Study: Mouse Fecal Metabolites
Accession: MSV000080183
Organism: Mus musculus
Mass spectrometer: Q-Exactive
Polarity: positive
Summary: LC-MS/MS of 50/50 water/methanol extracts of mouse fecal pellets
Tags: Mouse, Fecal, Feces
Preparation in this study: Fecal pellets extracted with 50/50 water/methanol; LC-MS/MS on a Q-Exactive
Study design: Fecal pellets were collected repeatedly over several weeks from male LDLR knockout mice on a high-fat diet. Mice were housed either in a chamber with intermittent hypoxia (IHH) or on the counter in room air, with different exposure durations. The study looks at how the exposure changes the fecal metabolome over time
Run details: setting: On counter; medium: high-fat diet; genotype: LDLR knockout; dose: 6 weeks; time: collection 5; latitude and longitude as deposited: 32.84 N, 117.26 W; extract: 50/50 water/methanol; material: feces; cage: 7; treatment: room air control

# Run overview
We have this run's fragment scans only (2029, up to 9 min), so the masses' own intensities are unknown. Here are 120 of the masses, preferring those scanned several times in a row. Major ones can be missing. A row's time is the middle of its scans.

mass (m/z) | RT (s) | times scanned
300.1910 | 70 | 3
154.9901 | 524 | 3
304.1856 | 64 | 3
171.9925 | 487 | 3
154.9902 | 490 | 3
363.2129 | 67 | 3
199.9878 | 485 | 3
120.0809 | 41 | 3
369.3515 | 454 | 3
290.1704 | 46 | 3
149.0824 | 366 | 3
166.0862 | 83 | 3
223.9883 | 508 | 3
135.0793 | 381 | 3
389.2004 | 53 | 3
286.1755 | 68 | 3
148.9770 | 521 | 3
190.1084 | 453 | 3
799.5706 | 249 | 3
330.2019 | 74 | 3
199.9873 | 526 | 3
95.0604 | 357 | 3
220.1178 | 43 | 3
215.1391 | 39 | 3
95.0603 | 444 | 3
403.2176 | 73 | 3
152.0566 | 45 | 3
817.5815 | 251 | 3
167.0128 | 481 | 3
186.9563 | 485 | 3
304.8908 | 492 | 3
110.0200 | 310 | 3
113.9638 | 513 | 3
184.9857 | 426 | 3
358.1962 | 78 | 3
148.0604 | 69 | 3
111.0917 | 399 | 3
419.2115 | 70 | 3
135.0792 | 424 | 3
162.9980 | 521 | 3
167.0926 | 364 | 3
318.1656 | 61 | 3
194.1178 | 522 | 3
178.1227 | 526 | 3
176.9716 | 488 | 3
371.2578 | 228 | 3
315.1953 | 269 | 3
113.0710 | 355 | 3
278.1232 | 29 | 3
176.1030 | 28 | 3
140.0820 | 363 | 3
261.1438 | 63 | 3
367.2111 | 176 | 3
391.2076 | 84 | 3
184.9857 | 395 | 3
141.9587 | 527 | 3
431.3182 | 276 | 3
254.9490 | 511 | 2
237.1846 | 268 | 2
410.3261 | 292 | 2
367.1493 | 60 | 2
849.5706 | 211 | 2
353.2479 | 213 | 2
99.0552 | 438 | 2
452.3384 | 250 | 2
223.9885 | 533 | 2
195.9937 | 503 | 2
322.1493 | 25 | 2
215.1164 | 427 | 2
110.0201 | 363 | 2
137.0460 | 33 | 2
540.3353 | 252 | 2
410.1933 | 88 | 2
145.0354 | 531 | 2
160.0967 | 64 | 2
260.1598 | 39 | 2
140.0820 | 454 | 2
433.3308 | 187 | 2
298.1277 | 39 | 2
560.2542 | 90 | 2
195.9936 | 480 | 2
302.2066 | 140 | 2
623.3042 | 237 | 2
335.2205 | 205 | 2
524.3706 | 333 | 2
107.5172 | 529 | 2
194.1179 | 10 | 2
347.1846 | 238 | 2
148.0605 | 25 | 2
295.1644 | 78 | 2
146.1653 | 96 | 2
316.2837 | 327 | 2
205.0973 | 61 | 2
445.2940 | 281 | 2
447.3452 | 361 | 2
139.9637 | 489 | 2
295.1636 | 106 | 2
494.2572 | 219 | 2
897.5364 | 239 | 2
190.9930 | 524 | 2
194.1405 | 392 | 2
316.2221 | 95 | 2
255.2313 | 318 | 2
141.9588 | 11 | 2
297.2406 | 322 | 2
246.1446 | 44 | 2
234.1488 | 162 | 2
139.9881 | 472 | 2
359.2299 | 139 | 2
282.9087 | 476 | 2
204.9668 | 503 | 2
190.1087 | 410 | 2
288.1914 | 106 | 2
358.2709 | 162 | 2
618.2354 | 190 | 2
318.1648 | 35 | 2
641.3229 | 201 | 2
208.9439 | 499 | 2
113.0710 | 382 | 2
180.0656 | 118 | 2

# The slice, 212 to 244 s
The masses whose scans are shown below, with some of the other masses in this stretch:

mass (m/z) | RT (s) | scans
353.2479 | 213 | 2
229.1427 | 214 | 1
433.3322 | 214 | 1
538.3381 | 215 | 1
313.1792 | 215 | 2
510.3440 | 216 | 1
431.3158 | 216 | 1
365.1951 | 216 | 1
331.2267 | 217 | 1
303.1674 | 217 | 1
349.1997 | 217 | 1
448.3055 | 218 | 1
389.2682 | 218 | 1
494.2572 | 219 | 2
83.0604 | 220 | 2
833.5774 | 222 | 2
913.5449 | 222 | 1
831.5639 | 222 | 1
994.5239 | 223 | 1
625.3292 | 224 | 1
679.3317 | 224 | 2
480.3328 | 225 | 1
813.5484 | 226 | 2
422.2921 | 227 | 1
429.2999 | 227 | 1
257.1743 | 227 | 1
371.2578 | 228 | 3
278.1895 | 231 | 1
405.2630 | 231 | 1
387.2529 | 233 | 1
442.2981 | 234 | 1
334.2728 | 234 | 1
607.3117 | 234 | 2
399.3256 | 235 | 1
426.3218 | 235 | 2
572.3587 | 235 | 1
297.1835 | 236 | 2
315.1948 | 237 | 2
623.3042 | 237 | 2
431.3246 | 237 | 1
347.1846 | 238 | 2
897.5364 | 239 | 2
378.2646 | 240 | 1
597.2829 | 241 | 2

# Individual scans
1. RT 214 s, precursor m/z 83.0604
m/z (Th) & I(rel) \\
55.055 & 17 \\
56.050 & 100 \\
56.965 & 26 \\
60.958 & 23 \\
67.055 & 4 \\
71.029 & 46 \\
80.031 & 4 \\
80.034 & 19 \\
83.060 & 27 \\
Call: Ion formula C4H7N2+; adduct and structure open. A better scan would help confirm this.

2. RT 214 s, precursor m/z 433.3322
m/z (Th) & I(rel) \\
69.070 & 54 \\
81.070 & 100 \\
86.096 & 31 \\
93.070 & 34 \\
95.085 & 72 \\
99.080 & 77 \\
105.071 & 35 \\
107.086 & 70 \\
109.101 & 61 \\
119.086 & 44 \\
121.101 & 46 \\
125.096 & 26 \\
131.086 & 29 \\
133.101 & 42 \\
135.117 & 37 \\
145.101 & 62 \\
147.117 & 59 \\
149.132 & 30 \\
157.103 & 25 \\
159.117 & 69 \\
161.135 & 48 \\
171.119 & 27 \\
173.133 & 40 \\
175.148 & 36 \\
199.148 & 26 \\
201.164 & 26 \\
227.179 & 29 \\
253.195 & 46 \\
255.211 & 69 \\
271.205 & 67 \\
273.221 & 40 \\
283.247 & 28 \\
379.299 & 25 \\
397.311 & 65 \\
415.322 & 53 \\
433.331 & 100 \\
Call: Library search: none. No confident formula. Mass differences fit H2O to 415.322, 2 H2O to 397.311, 3 H2O to 379.299. Small ions: 173.133 C13H17+, 159.117 C12H15+, 149.132 C11H17+, 147.117 C11H15+, 145.101 C11H13+, 135.117 C10H15+, 133.101 C10H13+, 131.086 C10H11+, 121.101 C9H13+, 119.086 C9H11+, 109.101 C8H13+, 107.086 C8H11+, 105.071 C8H9+, 95.085 C7H11+, 93.070 C7H9+, 86.096 C5H12N+, 81.070 C6H9+, 69.070 C5H9+. Often a marker: 86.096 (leucine or isoleucine immonium); isomers are possible.

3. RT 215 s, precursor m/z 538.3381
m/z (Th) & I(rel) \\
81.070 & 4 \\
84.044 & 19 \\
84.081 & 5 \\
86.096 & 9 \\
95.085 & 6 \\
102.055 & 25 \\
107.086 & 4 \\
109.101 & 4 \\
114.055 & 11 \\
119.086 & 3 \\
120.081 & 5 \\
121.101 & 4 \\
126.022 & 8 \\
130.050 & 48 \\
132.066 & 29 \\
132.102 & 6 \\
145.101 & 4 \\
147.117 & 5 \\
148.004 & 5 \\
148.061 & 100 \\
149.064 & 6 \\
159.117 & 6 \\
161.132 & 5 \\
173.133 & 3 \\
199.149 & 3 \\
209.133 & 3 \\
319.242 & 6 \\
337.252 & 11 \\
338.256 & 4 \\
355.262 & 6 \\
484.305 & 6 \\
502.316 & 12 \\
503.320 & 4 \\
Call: Ion C29H48NO8+, likely [M+H]+ of C29H47NO8; structure open. Class: Steroids and steroid derivatives.
Peak formulas, by exact mass: 502.316 C29H44NO6+ | 484.305 C29H42NO5+ | 355.262 C24H35O2+ | 161.132 C12H17+ | 159.117 C12H15+ | 148.061 C5H10NO4+ | 147.117 C11H15+ | 132.102 C6H14NO2+ | 132.066 C5H10NO3+ | 130.050 C5H8NO3+ | 121.101 C9H13+ | 120.081 C8H10N+ | 114.055 C5H8NO2+ | 107.086 C8H11+ | 102.055 C4H8NO2+ | 95.085 C7H11+ | 86.096 C5H12N+ | 84.081 C5H10N+ | 84.044 C4H6NO+

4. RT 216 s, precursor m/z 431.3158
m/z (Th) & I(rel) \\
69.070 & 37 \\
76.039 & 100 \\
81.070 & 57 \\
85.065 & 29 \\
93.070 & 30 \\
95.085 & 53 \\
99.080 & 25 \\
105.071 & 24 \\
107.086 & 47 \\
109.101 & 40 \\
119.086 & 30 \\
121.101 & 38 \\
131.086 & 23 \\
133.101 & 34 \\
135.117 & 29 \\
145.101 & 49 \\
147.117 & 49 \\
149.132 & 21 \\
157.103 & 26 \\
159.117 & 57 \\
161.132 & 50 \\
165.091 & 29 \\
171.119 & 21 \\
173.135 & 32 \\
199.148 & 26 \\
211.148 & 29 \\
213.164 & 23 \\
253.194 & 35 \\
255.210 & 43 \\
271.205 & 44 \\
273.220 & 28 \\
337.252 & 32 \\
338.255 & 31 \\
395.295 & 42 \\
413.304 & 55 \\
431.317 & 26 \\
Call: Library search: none. No confident formula. Mass differences fit H2O to 413.304, 2 H2O to 395.295. Small ions: 161.132 C12H17+, 159.117 C12H15+, 149.132 C11H17+, 147.117 C11H15+, 145.101 C11H13+, 135.117 C10H15+, 133.101 C10H13+, 131.086 C10H11+, 121.101 C9H13+, 119.086 C9H11+, 109.101 C8H13+, 107.086 C8H11+, 105.071 C8H9+, 95.085 C7H11+, 93.070 C7H9+, 81.070 C6H9+, 76.039 C2H6NO2+, 69.070 C5H9+.

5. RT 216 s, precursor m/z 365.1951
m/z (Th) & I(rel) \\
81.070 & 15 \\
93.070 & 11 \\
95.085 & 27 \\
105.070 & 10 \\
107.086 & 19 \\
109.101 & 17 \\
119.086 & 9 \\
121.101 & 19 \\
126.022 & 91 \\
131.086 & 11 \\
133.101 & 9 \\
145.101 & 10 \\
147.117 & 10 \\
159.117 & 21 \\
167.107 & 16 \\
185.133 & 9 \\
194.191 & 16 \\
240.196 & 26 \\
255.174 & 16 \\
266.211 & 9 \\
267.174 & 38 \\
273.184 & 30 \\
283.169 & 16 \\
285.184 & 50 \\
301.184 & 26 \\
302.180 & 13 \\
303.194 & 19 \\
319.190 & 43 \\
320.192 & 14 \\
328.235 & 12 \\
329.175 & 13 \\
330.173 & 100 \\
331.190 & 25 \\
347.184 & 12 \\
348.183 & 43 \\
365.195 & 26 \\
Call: Tentative composition C20H29O6+.
Peak formulas, by exact mass: 365.195 C20H29O6+ (precursor) | 347.184 C20H27O5+ | 329.175 C20H25O4+ | 319.190 C19H27O4+ | 303.194 C19H27O3+ | 285.184 C19H25O2+ | 283.169 C19H23O2+ | 273.184 C18H25O2+ | 267.174 C19H23O+ | 255.174 C18H23O+ | 185.133 C14H17+ | 167.107 C10H15O2+ | 159.117 C12H15+ | 147.117 C11H15+ | 145.101 C11H13+ | 133.101 C10H13+ | 131.086 C10H11+ | 121.101 C9H13+ | 119.086 C9H11+ | 109.101 C8H13+ | 107.086 C8H11+ | 105.070 C8H9+ | 95.085 C7H11+ | 93.070 C7H9+ | 81.070 C6H9+

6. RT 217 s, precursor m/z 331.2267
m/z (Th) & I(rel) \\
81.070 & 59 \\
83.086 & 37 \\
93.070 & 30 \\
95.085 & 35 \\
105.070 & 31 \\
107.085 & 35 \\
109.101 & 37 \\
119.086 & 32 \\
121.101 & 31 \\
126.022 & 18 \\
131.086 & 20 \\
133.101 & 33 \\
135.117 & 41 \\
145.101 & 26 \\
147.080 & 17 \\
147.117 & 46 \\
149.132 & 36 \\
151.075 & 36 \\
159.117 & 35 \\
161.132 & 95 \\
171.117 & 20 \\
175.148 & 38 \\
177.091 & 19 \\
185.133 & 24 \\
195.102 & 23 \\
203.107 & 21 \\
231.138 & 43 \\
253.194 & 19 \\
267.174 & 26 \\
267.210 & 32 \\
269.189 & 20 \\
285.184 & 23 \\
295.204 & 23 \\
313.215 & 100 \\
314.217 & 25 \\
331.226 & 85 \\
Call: Ion formula C21H31O3+; adduct and structure open. Class: Steroids and steroid derivatives.
Peak formulas, by exact mass: 331.226 C21H31O3+ (precursor) | 313.215 C21H29O2+ | 295.204 C21H27O+ | 285.184 C19H25O2+ | 269.189 C19H25O+ | 267.210 C20H27+ | 267.174 C19H23O+ | 253.194 C19H25+ | 231.138 C15H19O2+ | 203.107 C13H15O2+ | 195.102 C11H15O3+ | 185.133 C14H17+ | 177.091 C11H13O2+ | 175.148 C13H19+ | 171.117 C13H15+ | 161.132 C12H17+ | 159.117 C12H15+ | 151.075 C9H11O2+ | 149.132 C11H17+ | 147.117 C11H15+ | 147.080 C10H11O+ | 145.101 C11H13+ | 135.117 C10H15+ | 133.101 C10H13+ | 131.086 C10H11+ | 121.101 C9H13+ | 119.086 C9H11+ | 109.101 C8H13+ | 107.085 C8H11+ | 105.070 C8H9+ | 95.085 C7H11+ | 93.070 C7H9+ | 83.086 C6H11+ | 81.070 C6H9+

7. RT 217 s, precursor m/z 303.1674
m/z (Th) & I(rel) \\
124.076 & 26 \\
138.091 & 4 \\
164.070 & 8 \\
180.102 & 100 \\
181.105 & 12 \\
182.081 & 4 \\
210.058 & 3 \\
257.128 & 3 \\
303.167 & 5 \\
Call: Tentative composition C17H23N2O3+.
Peak formulas, by exact mass: 303.167 C17H23N2O3+ (precursor) | 180.102 C10H14NO2+ | 164.070 C9H10NO2+ | 124.076 C7H10NO+

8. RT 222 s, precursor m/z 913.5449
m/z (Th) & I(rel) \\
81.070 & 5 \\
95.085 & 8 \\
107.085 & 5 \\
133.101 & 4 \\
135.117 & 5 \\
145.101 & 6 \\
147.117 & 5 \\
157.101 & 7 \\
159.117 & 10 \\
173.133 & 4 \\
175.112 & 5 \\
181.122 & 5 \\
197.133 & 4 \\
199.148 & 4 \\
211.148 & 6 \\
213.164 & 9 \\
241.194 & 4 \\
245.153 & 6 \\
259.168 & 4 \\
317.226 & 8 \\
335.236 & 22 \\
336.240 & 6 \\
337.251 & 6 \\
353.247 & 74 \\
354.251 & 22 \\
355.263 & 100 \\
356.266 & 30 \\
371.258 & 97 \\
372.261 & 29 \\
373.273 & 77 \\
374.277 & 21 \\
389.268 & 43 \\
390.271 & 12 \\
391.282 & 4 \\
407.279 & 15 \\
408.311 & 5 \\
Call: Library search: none. No confident formula. Small ions: 159.117 C12H15+, 157.101 C12H13+, 147.117 C11H15+, 145.101 C11H13+, 135.117 C10H15+, 107.085 C8H11+, 95.085 C7H11+, 81.070 C6H9+.

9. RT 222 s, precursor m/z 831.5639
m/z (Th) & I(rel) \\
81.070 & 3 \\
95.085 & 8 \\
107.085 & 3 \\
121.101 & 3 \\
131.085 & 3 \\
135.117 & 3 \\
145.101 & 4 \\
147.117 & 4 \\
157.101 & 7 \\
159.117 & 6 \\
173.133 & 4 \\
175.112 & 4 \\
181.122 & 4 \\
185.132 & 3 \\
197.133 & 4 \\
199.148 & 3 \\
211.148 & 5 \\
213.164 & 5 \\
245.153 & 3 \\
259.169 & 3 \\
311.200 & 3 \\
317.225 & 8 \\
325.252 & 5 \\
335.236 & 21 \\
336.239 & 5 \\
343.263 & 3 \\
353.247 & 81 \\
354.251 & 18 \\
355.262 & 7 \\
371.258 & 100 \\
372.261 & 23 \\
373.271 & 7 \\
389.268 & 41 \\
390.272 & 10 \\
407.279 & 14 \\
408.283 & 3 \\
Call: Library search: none. No confident formula. Small ions: 159.117 C12H15+, 157.101 C12H13+, 95.085 C7H11+.

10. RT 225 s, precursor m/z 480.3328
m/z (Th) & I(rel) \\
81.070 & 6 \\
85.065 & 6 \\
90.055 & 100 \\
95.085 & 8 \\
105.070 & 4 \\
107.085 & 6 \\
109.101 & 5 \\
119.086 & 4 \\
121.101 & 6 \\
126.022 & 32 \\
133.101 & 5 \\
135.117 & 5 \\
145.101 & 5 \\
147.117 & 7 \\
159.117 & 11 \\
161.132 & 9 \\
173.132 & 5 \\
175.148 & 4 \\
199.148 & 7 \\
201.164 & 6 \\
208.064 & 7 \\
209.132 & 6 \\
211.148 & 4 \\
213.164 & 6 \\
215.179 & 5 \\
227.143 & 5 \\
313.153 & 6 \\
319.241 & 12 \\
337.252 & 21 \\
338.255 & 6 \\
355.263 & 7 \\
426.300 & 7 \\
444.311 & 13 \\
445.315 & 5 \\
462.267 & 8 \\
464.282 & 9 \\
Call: Ion C27H46NO6+, likely [M+H]+ of C27H45NO6; structure open. Class: Steroids and steroid derivatives.
Peak formulas, by exact mass: 444.311 C27H42NO4+ | 426.300 C27H40NO3+ | 355.263 C24H35O2+ | 337.252 C24H33O+ | 319.241 C24H31+ | 227.143 C16H19O+ | 215.179 C16H23+ | 213.164 C16H21+ | 211.148 C16H19+ | 209.132 C16H17+ | 201.164 C15H21+ | 199.148 C15H19+ | 175.148 C13H19+ | 173.132 C13H17+ | 161.132 C12H17+ | 159.117 C12H15+ | 147.117 C11H15+ | 145.101 C11H13+ | 135.117 C10H15+ | 133.101 C10H13+ | 121.101 C9H13+ | 119.086 C9H11+ | 109.101 C8H13+ | 107.085 C8H11+ | 105.070 C8H9+ | 95.085 C7H11+ | 90.055 C3H8NO2+ | 85.065 C5H9O+ | 81.070 C6H9+

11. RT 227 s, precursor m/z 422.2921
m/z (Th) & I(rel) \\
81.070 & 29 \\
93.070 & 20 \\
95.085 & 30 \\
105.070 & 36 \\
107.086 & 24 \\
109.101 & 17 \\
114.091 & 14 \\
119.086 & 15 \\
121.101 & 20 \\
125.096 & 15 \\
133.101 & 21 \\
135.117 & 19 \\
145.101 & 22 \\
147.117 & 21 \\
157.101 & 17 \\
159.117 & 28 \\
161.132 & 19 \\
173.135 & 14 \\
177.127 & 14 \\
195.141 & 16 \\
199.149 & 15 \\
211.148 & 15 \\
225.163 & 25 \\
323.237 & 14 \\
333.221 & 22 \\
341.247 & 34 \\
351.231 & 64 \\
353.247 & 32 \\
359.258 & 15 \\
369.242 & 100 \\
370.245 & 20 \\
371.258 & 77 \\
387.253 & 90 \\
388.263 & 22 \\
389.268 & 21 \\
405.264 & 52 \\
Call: Tentative composition C24H40NO5+.
Peak formulas, by exact mass: 405.264 C24H37O5+ | 388.263 C24H36O4+• | 387.253 C24H35O4+ | 369.242 C24H33O3+ | 359.258 C23H35O3+ | 351.231 C24H31O2+ | 341.247 C23H33O2+ | 333.221 C24H29O+ | 323.237 C23H31O+ | 225.163 C17H21+ | 211.148 C16H19+ | 199.149 C15H19+ | 177.127 C12H17O+ | 161.132 C12H17+ | 159.117 C12H15+ | 157.101 C12H13+ | 147.117 C11H15+ | 145.101 C11H13+ | 135.117 C10H15+ | 133.101 C10H13+ | 125.096 C8H13O+ | 121.101 C9H13+ | 119.086 C9H11+ | 109.101 C8H13+ | 107.086 C8H11+ | 105.070 C8H9+ | 95.085 C7H11+ | 93.070 C7H9+ | 81.070 C6H9+

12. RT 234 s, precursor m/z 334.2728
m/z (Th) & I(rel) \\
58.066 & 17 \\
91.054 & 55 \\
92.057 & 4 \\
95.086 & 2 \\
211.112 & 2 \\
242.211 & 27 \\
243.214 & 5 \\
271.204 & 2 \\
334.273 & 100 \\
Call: Ion C21H36NO2+, likely [M]+ of C21H36NO2; structure open. Class: Benzene and substituted derivatives.
Peak formulas, by exact mass: 334.273 C21H36NO2+ (precursor) | 242.211 C14H28NO2+ | 91.054 C7H7+ | 58.066 C3H8N+
Chance of each structure for C21H36NO2 [M]+: C[N+](C)(CCCCCCCCCCCC(=O)O)Cc1ccccc1 (in silico) 22% | none of these 78%

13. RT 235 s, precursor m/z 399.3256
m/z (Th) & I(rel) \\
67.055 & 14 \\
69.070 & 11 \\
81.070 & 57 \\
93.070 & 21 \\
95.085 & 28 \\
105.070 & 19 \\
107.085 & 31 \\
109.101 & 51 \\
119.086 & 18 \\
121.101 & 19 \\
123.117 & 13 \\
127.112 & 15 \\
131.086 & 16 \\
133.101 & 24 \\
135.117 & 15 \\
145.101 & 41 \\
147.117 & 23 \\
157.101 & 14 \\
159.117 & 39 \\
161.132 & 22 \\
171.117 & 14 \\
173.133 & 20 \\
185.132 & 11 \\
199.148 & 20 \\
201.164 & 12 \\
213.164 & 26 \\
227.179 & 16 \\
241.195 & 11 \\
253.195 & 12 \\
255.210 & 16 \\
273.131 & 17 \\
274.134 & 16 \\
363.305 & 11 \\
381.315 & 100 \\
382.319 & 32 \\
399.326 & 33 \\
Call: Ion formula C27H43O2+; adduct and structure open. Class: Steroids and steroid derivatives.
Peak formulas, by exact mass: 399.326 C27H43O2+ (precursor) | 381.315 C27H41O+ | 363.305 C27H39+ | 255.210 C19H27+ | 253.195 C19H25+ | 241.195 C18H25+ | 227.179 C17H23+ | 213.164 C16H21+ | 201.164 C15H21+ | 199.148 C15H19+ | 185.132 C14H17+ | 173.133 C13H17+ | 171.117 C13H15+ | 161.132 C12H17+ | 159.117 C12H15+ | 157.101 C12H13+ | 147.117 C11H15+ | 145.101 C11H13+ | 135.117 C10H15+ | 133.101 C10H13+ | 131.086 C10H11+ | 127.112 C8H15O+ | 123.117 C9H15+ | 121.101 C9H13+ | 119.086 C9H11+ | 109.101 C8H13+ | 107.085 C8H11+ | 105.070 C8H9+ | 95.085 C7H11+ | 93.070 C7H9+ | 81.070 C6H9+ | 69.070 C5H9+ | 67.055 C5H7+

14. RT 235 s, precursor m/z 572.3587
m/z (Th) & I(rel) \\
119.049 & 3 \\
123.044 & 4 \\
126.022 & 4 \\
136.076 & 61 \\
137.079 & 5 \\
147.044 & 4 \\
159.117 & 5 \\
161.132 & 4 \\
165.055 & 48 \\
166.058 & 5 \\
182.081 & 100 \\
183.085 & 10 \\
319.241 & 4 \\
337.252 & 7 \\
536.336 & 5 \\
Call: Ion C33H50NO7+, likely [M+H]+ of C33H49NO7; structure open. Class: Steroids and steroid derivatives.
Peak formulas, by exact mass: 536.336 C33H46NO5+ | 337.252 C24H33O+ | 319.241 C24H31+ | 182.081 C9H12NO3+ | 165.055 C9H9O3+ | 161.132 C12H17+ | 159.117 C12H15+ | 136.076 C8H10NO+

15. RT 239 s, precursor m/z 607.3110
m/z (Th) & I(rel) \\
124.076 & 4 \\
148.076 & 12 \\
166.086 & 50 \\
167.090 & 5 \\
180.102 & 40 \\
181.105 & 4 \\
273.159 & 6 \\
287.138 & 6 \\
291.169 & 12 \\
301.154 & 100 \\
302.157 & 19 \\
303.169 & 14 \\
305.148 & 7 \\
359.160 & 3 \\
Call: Ion C33H43N4O7+, likely [M+H]+ of C33H42N4O7; structure open. Class: Tetrapyrroles and derivatives.
Peak formulas, by exact mass: 305.148 C16H21N2O4+ | 301.154 C17H21N2O3+ | 291.169 C16H23N2O3+ | 287.138 C16H19N2O3+ | 273.159 C16H21N2O2+ | 180.102 C10H14NO2+ | 166.086 C9H12NO2+ | 148.076 C9H10NO+ | 124.076 C7H10NO+

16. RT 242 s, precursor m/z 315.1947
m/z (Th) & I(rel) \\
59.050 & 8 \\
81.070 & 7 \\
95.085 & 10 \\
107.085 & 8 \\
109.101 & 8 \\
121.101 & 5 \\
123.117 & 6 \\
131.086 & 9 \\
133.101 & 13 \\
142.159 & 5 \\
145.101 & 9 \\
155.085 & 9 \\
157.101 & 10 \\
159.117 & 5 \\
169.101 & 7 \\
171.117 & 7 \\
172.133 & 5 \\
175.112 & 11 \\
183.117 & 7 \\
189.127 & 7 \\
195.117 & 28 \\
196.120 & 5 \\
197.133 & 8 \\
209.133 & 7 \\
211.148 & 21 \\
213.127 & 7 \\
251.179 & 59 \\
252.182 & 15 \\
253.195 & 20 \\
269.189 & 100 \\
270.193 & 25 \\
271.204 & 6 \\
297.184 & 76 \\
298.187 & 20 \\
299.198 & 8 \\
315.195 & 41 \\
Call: Ion formula C20H27O3+; adduct and structure open. Class: Prenol lipids.
Peak formulas, by exact mass: 315.195 C20H27O3+ (precursor) | 297.184 C20H25O2+ | 271.204 C19H27O+ | 269.189 C19H25O+ | 253.195 C19H25+ | 251.179 C19H23+ | 213.127 C15H17O+ | 211.148 C16H19+ | 209.133 C16H17+ | 197.133 C15H17+ | 195.117 C15H15+ | 189.127 C13H17O+ | 183.117 C14H15+ | 175.112 C12H15O+ | 171.117 C13H15+ | 169.101 C13H13+ | 159.117 C12H15+ | 157.101 C12H13+ | 155.085 C12H11+ | 145.101 C11H13+ | 133.101 C10H13+ | 131.086 C10H11+ | 123.117 C9H15+ | 121.101 C9H13+ | 109.101 C8H13+ | 107.085 C8H11+ | 95.085 C7H11+ | 81.070 C6H9+ | 59.050 C3H7O+

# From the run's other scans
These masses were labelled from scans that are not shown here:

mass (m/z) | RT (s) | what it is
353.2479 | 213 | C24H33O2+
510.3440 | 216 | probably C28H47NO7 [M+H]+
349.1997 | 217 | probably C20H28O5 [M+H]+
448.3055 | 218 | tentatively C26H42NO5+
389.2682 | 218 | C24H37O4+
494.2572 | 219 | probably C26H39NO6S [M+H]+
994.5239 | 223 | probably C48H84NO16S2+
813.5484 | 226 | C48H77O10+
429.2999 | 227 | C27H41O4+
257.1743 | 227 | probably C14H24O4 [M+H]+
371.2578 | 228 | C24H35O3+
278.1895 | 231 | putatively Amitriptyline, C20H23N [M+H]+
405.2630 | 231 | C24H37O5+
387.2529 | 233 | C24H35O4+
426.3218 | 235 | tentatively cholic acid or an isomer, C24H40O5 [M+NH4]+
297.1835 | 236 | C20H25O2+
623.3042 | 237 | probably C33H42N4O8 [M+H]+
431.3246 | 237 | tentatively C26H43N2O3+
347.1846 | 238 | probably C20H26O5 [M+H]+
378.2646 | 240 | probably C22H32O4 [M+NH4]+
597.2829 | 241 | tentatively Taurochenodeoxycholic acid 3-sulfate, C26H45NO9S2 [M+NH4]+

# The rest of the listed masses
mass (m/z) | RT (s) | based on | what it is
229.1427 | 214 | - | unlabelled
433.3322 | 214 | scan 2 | unlabelled
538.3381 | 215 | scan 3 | probably C29H47NO8 [M+H]+
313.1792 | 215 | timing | probably [M+H-2H2O]+ of the molecule that gives 349.1997 (C20H28O5)
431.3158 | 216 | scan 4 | unlabelled
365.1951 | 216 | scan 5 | tentatively C20H29O6+
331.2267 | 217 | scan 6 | C21H31O3+
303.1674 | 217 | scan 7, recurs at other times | tentatively C17H23N2O3+ (perhaps background, or a peak's tail)
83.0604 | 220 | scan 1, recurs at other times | probably C4H7N2+ (perhaps background, or a peak's tail)
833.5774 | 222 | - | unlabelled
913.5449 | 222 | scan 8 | unlabelled
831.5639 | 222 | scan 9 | unlabelled
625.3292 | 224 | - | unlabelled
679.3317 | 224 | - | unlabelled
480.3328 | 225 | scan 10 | probably C27H45NO6 [M+H]+
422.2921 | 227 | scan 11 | tentatively C24H40NO5+
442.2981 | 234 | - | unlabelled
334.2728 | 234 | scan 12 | probably C21H36NO2 [M]+
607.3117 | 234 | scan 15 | probably C33H42N4O7 [M+H]+
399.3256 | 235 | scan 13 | C27H43O2+
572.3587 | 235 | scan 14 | probably C33H49NO7 [M+H]+
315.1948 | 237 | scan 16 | C20H27O3+
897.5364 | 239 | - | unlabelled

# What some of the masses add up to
- At 217 s, 2 masses probably come from one molecule, C20H28O5: 349.1997 [M+H]+ and 313.1792 [M+H-2H2O]+.